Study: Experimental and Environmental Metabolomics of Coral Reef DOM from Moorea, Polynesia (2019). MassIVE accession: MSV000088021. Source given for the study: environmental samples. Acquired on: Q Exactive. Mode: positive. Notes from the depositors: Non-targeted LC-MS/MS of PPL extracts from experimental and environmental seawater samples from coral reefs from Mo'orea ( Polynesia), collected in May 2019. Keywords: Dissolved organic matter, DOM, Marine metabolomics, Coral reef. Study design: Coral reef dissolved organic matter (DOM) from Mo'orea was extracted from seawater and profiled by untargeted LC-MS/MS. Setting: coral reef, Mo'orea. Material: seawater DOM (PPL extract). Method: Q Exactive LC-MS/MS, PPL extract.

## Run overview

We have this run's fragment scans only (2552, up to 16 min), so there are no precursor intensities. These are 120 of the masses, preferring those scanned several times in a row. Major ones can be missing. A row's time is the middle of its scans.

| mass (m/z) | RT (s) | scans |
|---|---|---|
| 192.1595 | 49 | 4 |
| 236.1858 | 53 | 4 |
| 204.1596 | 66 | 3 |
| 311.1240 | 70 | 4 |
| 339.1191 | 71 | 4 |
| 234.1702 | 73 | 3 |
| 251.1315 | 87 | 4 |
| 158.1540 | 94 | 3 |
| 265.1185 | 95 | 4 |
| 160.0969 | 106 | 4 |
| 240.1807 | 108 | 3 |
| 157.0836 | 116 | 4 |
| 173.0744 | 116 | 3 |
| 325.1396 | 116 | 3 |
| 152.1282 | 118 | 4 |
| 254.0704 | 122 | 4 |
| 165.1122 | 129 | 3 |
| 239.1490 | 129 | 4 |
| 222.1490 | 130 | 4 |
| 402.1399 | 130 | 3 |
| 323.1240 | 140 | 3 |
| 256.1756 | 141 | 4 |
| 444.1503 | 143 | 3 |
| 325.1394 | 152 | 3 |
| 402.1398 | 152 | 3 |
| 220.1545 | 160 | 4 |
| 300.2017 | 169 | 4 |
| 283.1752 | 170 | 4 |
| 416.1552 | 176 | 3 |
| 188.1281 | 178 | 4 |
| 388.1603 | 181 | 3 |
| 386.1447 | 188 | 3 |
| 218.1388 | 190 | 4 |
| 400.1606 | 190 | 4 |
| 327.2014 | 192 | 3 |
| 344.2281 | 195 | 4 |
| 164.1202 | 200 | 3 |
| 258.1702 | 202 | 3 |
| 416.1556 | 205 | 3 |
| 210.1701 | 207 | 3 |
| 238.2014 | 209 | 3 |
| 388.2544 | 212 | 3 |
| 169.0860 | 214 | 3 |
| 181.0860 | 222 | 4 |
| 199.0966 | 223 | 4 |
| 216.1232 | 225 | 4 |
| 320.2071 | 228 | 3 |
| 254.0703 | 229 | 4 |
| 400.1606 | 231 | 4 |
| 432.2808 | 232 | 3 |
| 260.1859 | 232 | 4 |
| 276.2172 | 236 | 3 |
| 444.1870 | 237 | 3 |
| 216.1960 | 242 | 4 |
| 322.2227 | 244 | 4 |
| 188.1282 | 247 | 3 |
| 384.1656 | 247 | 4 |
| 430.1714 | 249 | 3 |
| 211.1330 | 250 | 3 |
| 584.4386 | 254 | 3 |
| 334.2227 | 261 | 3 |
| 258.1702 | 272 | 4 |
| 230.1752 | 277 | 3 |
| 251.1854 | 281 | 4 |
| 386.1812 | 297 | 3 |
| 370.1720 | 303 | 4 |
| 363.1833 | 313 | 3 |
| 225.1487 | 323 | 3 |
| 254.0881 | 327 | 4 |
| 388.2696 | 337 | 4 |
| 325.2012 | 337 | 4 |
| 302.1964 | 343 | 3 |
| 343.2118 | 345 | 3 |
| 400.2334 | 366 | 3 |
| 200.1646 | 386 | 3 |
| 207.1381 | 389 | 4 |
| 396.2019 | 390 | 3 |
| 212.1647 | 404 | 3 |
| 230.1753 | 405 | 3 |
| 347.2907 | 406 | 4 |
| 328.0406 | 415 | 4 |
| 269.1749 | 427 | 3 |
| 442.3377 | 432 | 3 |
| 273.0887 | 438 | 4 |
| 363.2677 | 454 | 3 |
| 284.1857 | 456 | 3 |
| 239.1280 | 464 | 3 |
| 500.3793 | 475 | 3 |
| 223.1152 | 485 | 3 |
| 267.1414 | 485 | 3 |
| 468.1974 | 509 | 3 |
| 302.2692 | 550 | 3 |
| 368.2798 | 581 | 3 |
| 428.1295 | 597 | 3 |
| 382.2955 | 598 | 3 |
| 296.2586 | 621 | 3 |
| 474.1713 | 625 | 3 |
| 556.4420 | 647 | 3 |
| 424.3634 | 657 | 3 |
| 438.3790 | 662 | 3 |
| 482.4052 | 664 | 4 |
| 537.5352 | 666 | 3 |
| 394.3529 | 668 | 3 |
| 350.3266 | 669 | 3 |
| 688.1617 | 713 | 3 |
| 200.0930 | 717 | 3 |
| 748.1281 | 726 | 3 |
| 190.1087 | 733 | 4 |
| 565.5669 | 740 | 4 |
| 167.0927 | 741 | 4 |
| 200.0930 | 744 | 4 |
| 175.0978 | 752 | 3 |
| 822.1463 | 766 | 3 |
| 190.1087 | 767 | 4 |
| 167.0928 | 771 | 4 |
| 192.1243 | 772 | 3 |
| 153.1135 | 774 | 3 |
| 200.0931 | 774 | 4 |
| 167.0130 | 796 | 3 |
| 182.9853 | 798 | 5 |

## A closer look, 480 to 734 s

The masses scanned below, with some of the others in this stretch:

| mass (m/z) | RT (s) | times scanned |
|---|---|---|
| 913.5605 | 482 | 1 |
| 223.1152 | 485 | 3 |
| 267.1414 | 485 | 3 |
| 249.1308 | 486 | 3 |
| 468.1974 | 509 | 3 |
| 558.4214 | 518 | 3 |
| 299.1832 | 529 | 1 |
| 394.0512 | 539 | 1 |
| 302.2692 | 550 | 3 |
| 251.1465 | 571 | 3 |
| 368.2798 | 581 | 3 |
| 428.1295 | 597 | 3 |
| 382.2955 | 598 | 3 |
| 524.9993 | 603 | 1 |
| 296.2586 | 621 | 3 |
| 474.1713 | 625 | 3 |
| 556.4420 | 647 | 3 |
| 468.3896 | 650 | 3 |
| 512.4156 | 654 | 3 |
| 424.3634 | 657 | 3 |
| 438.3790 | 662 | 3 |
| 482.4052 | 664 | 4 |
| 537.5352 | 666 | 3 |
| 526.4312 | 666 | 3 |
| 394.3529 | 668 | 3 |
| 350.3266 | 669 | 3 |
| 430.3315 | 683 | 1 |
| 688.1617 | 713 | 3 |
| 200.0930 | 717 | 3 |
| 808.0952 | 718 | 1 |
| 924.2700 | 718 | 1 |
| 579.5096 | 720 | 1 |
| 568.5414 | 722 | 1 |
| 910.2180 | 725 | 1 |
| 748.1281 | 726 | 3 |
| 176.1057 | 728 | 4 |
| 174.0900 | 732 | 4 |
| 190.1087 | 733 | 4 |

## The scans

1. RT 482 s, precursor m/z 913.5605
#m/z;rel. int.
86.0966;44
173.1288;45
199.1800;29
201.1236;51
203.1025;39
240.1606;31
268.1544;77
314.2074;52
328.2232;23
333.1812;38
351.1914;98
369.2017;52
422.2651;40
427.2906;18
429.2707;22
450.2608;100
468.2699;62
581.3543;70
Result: Small ions: 173.1288 C8H17N2O2+, 86.0966 C5H12N+. Often a marker: 86.0966 (leucine or isoleucine immonium); isomers are possible. No confident formula. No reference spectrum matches.

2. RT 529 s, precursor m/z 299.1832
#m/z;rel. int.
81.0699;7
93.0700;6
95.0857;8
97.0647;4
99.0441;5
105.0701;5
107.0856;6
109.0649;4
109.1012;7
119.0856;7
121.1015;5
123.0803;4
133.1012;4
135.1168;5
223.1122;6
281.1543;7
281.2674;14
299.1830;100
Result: C14H28NaO5+; most likely C14H28O5 as [M+Na]+. No structure assigned. This ion alone may not settle the call.
Peaks: m/z 299.1830 C14H28NaO5+ (precursor) | m/z 135.1168 C10H15+ | m/z 133.1012 C10H13+ | m/z 123.0803 C8H11O+ | m/z 121.1015 C9H13+ | m/z 119.0856 C9H11+ | m/z 109.1012 C8H13+ | m/z 109.0649 C7H9O+ | m/z 107.0856 C8H11+ | m/z 105.0701 C8H9+ | m/z 99.0441 C5H7O2+ | m/z 97.0647 C6H9O+ | m/z 95.0857 C7H11+ | m/z 93.0700 C7H9+ | m/z 81.0699 C6H9+

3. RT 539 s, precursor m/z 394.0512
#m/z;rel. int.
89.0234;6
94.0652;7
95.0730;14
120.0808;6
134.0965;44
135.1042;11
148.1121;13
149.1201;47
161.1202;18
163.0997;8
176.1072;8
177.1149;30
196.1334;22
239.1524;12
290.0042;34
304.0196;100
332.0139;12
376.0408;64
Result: Best ion formula, uncertain: C18H17ClNO5S+.
Peaks: m/z 376.0408 C18H15ClNO4S+ loss of H2O | m/z 332.0139 C16H11ClNO3S+ loss of C2H6O2 | m/z 304.0196 C15H11ClNO2S+ loss of C3H6O3 | m/z 290.0042 C14H9ClNO2S+ loss of C4H8O3 | m/z 176.1072 C11H14NO+ | m/z 148.1121 C10H14N+ | m/z 135.1042 C9H13N+• | m/z 134.0965 C9H12N+ | m/z 120.0808 C8H10N+ | m/z 94.0652 C6H8N+ | m/z 89.0234 C3H5O3+

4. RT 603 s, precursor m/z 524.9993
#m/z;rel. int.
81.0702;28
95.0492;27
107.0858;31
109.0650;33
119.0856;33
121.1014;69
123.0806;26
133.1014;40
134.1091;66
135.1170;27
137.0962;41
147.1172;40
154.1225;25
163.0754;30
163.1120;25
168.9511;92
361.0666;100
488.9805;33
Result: Small ions: 163.1120 C11H15O+, 154.1225 C9H16NO+, 147.1172 C11H15+, 137.0962 C9H13O+, 135.1170 C10H15+, 133.1014 C10H13+, 123.0806 C8H11O+, 121.1014 C9H13+, 119.0856 C9H11+, 109.0650 C7H9O+, 107.0858 C8H11+, 95.0492 C6H7O+, 81.0702 C6H9+. No confident formula. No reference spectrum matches.

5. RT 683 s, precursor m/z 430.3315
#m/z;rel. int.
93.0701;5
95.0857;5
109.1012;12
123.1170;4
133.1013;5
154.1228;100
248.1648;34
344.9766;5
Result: C27H44NO3+; most likely C27H43NO3 as [M+H]+. No structure assigned.
Peaks: m/z 248.1648 C15H22NO2+ loss of C12H22O | m/z 154.1228 C9H16NO+ | m/z 133.1013 C10H13+ | m/z 123.1170 C9H15+ | m/z 109.1012 C8H13+ | m/z 95.0857 C7H11+ | m/z 93.0701 C7H9+

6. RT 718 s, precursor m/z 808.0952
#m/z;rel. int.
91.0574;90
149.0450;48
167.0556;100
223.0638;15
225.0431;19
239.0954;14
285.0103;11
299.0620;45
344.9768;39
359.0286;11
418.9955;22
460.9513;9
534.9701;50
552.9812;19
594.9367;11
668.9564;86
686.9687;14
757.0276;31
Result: Likely siloxane background ion.

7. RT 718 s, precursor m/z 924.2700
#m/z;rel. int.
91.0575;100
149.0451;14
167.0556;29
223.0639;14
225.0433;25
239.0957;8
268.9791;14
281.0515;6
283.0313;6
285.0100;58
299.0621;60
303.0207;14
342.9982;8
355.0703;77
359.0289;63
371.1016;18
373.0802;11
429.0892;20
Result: Likely siloxane background ion.

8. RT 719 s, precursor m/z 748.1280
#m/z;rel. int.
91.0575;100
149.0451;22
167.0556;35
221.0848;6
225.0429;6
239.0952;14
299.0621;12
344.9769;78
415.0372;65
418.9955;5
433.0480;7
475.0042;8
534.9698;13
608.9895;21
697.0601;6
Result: Likely siloxane background ion.

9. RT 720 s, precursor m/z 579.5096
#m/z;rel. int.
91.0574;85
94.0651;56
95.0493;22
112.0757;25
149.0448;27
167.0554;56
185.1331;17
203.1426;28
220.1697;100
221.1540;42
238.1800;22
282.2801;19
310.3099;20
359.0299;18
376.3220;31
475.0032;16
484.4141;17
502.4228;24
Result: Small ions: 149.0448 C5H9O5+, 112.0757 C6H10NO+, 95.0493 C6H7O+, 94.0651 C6H8N+. No confident formula. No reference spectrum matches.

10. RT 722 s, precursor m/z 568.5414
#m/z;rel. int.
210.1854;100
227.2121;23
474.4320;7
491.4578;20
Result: Tentative formulas, best first: C34H70N3O3+ 0.56. The first would be C34H69N3O3 as [M+H]+. Under C34H70N3O3+: assigned product ions: 491.4578 C31H59N2O2+, 227.2121 C13H27N2O+, 210.1854 C13H24NO+. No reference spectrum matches.

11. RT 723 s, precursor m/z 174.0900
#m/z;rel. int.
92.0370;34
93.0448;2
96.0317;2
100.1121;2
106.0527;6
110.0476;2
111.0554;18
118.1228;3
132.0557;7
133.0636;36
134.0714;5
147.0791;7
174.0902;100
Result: Mass differences fit HCN to 147.0791. Small ions: 134.0714 C7H8N3+, 132.0557 C7H6N3+, 100.1121 C6H14N+. No confident formula. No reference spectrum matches.

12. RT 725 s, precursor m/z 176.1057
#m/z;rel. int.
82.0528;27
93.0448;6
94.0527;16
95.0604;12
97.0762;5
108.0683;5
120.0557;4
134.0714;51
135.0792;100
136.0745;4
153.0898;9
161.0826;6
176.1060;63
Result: Small ions: 161.0826 C8H9N4+, 134.0714 C7H8N3+. No confident formula. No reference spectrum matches.

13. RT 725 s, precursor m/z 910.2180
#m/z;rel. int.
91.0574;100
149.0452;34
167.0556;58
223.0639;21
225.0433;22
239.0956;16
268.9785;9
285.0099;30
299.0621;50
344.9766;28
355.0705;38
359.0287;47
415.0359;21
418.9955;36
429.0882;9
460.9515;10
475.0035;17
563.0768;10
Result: Likely siloxane background ion.

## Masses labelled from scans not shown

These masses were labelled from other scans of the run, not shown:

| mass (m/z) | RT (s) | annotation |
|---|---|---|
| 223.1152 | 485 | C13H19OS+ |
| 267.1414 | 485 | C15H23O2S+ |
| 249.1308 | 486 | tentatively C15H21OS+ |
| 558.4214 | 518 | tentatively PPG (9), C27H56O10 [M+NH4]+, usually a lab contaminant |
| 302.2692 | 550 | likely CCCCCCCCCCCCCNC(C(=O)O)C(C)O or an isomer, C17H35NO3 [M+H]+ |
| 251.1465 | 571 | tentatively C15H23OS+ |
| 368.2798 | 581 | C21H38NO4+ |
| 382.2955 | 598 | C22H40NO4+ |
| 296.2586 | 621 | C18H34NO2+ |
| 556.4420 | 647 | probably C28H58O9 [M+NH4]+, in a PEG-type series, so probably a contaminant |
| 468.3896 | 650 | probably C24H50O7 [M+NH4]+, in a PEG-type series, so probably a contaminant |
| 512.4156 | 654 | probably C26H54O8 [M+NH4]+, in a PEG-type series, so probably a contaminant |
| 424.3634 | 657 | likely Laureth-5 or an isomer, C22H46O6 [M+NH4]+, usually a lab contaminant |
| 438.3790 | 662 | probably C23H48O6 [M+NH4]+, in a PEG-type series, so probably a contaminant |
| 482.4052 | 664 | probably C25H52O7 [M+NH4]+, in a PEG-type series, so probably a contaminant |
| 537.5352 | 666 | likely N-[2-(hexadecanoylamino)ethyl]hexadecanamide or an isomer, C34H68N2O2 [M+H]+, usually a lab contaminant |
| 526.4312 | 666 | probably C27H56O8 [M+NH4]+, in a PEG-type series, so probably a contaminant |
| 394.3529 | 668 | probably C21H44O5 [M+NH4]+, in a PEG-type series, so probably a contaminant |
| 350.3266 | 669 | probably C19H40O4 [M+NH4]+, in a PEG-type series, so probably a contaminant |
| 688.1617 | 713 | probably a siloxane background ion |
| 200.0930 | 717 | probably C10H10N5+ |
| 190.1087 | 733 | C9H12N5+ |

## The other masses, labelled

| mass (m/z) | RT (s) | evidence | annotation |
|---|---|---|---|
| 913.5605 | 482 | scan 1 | unlabelled |
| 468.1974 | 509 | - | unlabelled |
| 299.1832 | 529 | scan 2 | probably C14H28O5 [M+Na]+ |
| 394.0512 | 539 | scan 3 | tentatively C18H17ClNO5S+ |
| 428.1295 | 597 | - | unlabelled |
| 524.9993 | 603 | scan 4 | unlabelled |
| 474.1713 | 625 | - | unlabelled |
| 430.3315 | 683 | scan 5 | probably C27H43NO3 [M+H]+ |
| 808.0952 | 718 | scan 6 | probably a siloxane background ion |
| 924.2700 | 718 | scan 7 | probably a siloxane background ion |
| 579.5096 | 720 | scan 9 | unlabelled |
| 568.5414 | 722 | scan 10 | unlabelled |
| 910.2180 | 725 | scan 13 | probably a siloxane background ion |
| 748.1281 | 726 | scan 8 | probably a siloxane background ion |
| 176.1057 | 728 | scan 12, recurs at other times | unlabelled (perhaps background, or a peak's tail) |
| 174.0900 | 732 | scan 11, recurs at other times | unlabelled (perhaps background, or a peak's tail) |